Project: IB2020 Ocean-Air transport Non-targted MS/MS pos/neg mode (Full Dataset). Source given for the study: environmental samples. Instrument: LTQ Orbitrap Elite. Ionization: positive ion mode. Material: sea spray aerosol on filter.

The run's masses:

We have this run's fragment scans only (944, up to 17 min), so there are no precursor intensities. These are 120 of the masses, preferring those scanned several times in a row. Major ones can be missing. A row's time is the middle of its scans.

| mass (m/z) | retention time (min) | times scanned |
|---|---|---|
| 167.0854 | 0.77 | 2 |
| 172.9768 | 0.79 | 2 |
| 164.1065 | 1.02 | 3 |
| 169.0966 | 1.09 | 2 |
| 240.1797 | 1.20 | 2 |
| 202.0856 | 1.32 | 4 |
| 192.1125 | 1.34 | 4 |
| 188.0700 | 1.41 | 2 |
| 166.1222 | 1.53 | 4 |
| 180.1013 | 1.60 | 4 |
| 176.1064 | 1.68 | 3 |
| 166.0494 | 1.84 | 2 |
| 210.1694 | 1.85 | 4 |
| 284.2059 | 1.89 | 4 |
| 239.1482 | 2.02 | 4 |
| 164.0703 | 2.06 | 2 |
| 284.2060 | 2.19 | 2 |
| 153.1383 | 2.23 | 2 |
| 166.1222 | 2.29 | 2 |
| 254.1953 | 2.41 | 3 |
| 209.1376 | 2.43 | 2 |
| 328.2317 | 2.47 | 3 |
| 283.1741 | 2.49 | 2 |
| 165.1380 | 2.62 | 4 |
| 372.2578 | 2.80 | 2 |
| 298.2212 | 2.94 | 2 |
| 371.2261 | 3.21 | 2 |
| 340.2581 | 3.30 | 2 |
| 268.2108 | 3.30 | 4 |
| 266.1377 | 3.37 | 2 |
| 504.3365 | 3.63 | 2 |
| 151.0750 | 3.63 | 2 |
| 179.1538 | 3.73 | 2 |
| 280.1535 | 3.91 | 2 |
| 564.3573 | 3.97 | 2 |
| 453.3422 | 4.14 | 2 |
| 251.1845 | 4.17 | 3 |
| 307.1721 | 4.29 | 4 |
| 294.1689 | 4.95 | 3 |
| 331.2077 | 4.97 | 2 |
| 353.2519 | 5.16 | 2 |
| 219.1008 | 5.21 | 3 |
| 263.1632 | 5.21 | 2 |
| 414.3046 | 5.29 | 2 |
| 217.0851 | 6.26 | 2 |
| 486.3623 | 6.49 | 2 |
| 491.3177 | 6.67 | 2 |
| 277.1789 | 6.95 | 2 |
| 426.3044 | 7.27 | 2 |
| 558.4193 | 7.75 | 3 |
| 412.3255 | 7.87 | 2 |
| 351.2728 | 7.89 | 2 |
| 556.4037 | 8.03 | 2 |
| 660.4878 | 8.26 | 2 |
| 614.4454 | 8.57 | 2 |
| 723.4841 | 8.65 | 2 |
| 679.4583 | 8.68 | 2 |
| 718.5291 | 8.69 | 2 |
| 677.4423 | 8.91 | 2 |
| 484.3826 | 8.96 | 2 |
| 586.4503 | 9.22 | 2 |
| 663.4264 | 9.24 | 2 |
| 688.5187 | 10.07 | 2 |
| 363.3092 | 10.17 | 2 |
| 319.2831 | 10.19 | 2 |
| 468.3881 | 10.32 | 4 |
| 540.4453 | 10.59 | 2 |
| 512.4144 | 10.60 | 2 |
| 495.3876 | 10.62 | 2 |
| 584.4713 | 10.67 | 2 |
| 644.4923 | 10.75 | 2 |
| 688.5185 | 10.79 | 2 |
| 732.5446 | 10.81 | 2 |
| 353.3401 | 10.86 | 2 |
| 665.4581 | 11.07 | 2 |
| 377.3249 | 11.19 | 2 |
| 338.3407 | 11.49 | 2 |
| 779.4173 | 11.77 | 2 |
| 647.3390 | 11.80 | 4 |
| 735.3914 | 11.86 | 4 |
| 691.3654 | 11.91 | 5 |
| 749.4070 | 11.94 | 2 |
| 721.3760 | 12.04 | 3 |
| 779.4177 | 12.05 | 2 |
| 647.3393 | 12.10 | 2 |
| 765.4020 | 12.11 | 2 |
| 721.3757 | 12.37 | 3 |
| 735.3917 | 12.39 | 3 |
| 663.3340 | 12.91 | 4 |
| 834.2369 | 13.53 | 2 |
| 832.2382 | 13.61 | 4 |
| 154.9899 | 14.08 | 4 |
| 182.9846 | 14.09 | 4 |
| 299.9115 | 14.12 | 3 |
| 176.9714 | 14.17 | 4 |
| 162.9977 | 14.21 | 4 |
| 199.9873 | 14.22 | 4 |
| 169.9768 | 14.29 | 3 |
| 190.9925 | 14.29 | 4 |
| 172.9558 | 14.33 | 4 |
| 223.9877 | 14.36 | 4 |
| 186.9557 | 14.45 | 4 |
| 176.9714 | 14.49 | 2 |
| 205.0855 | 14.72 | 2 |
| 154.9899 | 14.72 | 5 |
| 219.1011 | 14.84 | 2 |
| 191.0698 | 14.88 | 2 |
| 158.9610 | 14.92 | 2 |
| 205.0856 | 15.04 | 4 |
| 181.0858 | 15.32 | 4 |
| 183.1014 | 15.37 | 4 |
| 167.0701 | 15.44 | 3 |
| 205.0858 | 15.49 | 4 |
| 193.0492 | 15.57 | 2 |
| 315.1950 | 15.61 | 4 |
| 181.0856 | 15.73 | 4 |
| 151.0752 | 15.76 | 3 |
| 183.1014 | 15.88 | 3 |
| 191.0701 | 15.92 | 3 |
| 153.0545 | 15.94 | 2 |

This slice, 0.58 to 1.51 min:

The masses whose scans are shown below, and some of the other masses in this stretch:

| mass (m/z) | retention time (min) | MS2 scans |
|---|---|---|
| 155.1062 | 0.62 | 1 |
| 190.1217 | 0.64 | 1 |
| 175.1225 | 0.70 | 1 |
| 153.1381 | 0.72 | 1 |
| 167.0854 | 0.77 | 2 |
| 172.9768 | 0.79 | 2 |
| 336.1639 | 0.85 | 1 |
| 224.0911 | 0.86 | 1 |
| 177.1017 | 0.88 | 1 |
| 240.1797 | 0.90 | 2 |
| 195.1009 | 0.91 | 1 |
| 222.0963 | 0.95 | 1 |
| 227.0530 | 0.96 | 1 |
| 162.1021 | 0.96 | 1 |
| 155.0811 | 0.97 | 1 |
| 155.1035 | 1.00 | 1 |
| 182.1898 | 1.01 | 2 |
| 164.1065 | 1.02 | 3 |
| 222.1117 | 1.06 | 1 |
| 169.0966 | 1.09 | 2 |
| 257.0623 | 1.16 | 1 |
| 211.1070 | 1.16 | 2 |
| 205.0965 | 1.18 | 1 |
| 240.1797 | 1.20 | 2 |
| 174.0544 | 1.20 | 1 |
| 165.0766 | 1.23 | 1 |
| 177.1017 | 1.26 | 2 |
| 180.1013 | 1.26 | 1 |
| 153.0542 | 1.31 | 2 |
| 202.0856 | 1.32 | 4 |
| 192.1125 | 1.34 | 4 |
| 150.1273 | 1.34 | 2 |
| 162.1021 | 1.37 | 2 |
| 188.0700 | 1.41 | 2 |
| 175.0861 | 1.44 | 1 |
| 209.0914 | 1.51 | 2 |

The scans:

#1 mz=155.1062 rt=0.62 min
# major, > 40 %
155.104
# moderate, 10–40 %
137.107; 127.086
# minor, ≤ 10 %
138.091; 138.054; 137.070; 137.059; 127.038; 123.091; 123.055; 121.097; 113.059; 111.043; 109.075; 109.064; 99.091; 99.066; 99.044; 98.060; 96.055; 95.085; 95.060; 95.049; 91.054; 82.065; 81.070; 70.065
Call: Precursor loses C3H6 to 113.059, C2H6O to 109.064. By mass alone: 127.086 C6H11N2O+, 123.091 C7H11N2+, 113.059 C6H9O2+, 111.043 C6H7O2+, 109.075 C6H9N2+, 109.064 C7H9O+, 99.091 C5H11N2+, 99.044 C5H7O2+, 98.060 C5H8NO+, 95.085 C7H11+, 95.060 C5H7N2+, 95.049 C6H7O+, 82.065 C5H8N+, 81.070 C6H9+.

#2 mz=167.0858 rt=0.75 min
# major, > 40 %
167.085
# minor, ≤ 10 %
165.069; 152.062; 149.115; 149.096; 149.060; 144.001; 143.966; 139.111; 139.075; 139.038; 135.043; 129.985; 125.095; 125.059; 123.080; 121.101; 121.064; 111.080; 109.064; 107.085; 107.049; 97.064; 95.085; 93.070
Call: By mass alone: 165.069 C13H9+.

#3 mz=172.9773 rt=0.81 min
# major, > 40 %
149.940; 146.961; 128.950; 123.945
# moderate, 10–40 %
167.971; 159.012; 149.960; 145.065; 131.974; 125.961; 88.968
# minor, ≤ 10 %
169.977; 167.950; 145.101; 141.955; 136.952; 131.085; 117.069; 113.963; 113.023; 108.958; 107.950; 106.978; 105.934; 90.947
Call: Reads as inorganic or metal-containing ion.

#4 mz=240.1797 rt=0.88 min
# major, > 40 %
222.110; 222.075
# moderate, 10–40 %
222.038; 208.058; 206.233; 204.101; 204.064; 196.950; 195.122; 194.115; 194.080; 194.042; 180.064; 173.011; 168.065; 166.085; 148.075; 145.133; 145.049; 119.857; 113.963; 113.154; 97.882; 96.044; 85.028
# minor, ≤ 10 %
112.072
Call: The ion is C10H26NO5+. A better scan would help confirm this.

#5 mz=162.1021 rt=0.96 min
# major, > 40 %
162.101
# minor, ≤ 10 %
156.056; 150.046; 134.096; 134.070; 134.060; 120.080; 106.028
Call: Best ion formula, uncertain: C9H12N3+.

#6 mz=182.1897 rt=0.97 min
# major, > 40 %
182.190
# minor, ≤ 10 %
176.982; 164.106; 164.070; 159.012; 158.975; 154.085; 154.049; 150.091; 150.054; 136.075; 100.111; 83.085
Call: Best ion formula, uncertain: C12H24N+.

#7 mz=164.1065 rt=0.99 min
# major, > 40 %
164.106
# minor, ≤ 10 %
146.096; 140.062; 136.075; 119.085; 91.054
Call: C10H14NO+; most likely C10H13NO as [M+H]+. No structure assigned.
Annotated peaks:
  91.054 = C7H7+
  119.085 = C9H11+
  136.075 = C8H10NO+
  146.096 = C10H12N+
  164.106 = C10H14NO+ precursor
Structure candidates for C10H13NO [M+H]+, most likely first:
  Formetorex, CC(Cc1ccccc1)NC=O, p=27%
  not listed, p=73%

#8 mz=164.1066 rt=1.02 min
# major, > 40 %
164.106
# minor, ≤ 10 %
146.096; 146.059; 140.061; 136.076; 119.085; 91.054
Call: C10H14NO+; most likely C10H13NO as [M+H]+. No structure assigned.
Annotated peaks:
  91.054 = C7H7+
  119.085 = C9H11+
  136.076 = C8H10NO+
  146.096 = C10H12N+
  164.106 = C10H14NO+ precursor

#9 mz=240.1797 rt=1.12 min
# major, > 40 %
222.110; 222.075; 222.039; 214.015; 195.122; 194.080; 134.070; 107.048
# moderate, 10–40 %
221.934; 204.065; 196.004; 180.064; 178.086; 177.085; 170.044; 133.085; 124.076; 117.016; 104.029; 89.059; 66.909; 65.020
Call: The ion is C10H26NO5+. A better scan would help confirm this.

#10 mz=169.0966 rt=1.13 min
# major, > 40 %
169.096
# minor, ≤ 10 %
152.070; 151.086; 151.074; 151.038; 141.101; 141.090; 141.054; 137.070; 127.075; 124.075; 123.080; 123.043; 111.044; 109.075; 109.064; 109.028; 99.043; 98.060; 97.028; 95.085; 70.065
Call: C8H13N2O2+; most likely C8H12N2O2 as [M+H]+. No structure assigned.
Annotated peaks:
  70.065 = C4H8N+
  95.085 = C7H11+
  97.028 = C5H5O2+
  98.060 = C5H8NO+
  99.043 = C5H7O2+
  109.028 = C6H5O2+
  109.064 = C7H9O+
  109.075 = C6H9N2+
  111.044 = C6H7O2+
  123.043 = C7H7O2+
  124.075 = C7H10NO+
  127.075 = C7H11O2+
  137.070 = C7H9N2O+
  141.101 = C7H13N2O+
  151.086 = C8H11N2O+
  152.070 = C8H10NO2+
  169.096 = C8H13N2O2+ precursor
Structure candidates for C8H12N2O2 [M+H]+, most likely first:
  Cyclo(-Ala-Pro), CC1N=C(O)C2CCCN2C1=O, p=47%
  not listed, p=53%

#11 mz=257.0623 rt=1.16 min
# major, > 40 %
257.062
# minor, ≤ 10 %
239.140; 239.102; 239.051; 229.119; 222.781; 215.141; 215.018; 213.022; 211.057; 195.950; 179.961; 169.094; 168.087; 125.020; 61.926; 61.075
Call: Precursor loses CH2O2 to 211.057, C5H8O4 to 125.020. By mass alone: 61.075 C2H9N2+.

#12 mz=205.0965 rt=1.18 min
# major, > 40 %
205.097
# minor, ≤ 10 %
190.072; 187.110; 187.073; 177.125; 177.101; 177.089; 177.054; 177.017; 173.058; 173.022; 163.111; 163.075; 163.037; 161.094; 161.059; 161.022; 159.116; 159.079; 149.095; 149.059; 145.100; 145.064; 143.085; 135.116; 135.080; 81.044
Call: Best ion formula, uncertain: C11H13N2O2+.

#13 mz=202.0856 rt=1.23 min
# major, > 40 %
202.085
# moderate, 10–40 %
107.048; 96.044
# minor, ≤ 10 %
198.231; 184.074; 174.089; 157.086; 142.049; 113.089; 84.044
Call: Best ion formula, uncertain: C12H12NO2+. Possibly formed in the source.
Annotated peaks:
  84.044 = C4H6NO+
  96.044 = C5H6NO+
  107.048 = C7H7O+
  202.085 = C12H12NO2+ precursor

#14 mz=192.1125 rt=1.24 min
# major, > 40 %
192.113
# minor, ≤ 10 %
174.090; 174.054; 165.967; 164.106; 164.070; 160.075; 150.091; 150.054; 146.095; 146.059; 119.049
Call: Best ion formula, uncertain: C10H14N3O+. This ion alone may not settle the call.

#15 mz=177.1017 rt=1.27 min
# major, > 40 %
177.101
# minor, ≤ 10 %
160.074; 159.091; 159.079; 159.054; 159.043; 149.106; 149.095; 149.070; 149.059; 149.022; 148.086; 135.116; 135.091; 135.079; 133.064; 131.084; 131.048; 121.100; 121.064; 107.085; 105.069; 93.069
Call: Best ion formula, uncertain: C10H13N2O+.
Annotated peaks:
  93.069 = C7H9+
  105.069 = C8H9+
  107.085 = C8H11+
  121.064 = C8H9O+
  121.100 = C9H13+
  131.048 = C9H7O+
  133.064 = C9H9O+
  135.079 = C9H11O+
  135.091 = C8H11N2+
  149.070 = C8H9N2O+
  149.106 = C9H13N2+
  159.091 = C10H11N2+
  160.074 = C10H10NO+
  177.101 = C10H13N2O+ precursor

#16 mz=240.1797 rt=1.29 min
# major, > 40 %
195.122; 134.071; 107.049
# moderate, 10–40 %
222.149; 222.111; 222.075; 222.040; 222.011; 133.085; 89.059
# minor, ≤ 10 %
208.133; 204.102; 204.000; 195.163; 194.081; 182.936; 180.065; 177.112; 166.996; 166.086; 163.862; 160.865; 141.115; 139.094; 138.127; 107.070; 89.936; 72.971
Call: The ion is C10H26NO5+. A better scan would help confirm this.

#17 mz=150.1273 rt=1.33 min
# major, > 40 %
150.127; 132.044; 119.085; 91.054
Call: The ion is C10H16N+.
Annotated peaks:
  91.054 = C7H7+
  119.085 = C9H11+
  150.127 = C10H16N+ precursor

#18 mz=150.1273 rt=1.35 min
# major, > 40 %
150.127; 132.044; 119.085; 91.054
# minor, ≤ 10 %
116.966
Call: The ion is C10H16N+. Likely class: Benzene and substituted derivatives.
Annotated peaks:
  91.054 = C7H7+
  119.085 = C9H11+
  150.127 = C10H16N+ precursor

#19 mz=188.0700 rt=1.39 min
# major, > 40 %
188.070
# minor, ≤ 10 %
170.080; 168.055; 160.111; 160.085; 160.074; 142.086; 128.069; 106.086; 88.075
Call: By mass alone: 106.086 C4H12NO2+.

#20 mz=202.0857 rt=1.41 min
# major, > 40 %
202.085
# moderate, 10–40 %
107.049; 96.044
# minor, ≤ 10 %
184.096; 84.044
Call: Best ion formula, uncertain: C12H12NO2+.
Annotated peaks:
  84.044 = C4H6NO+
  96.044 = C5H6NO+
  107.049 = C7H7O+
  202.085 = C12H12NO2+ precursor
Structure candidates for C12H11NO2 [M+H]+, most likely first:
  1-[(4-hydroxyphenyl)methyl]pyrrole-2-carbaldehyde, O=Cc1cccn1Cc1ccc(O)cc1, p=10%
  4-(pyridin-3-yloxymethyl)phenol, Oc1ccc(COc2cccnc2)cc1, p=10%
  1-[(4-hydroxyphenyl)methyl]pyridin-4-one, O=c1ccn(Cc2ccc(O)cc2)cc1, p=3%
  not listed, p=77%

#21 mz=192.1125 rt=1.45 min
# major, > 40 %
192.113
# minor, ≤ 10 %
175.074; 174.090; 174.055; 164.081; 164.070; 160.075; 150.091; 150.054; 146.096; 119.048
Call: The ion is C10H14N3O+. This ion alone may not settle the call.

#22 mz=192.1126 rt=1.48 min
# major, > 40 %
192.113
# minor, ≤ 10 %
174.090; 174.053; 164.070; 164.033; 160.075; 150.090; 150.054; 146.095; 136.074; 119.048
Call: Best ion formula, uncertain: C10H14N3O+. This ion alone may not settle the call.

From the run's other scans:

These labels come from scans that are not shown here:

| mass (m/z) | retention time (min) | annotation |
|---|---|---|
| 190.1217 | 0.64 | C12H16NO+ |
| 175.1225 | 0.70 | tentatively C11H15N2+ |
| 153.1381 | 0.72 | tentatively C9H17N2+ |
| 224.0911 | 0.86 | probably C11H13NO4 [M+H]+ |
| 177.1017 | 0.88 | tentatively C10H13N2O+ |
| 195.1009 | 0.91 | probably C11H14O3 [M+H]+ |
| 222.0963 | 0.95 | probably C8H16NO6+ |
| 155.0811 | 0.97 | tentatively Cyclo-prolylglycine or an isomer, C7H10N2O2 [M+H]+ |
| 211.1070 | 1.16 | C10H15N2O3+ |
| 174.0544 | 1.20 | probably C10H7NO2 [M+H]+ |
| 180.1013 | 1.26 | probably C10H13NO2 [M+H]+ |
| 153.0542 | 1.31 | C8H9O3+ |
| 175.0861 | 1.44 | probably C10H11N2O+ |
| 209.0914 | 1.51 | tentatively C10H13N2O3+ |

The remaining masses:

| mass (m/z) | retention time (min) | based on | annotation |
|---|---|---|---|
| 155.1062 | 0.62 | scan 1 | no label |
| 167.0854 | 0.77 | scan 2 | no label |
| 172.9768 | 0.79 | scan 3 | probably an inorganic or metal-containing ion |
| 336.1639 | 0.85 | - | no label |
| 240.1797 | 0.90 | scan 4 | probably C10H26NO5+ |
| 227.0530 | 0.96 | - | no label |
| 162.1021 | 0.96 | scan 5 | tentatively C9H12N3+ |
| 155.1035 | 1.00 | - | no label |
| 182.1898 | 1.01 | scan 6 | tentatively C12H24N+ |
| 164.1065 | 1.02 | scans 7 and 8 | probably C10H13NO [M+H]+ |
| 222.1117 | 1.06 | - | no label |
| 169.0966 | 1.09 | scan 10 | probably C8H12N2O2 [M+H]+ |
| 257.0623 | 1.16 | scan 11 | no label |
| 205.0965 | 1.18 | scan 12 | tentatively C11H13N2O2+ |
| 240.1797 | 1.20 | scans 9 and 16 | probably C10H26NO5+ |
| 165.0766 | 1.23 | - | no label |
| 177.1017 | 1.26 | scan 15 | tentatively C10H13N2O+ |
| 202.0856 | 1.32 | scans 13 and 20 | tentatively C12H12NO2+ |
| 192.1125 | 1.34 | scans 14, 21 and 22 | tentatively C10H14N3O+ |
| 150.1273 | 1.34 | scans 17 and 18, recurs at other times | C10H16N+ (perhaps background, or a peak's tail) |
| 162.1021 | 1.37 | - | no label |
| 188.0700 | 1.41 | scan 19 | no label |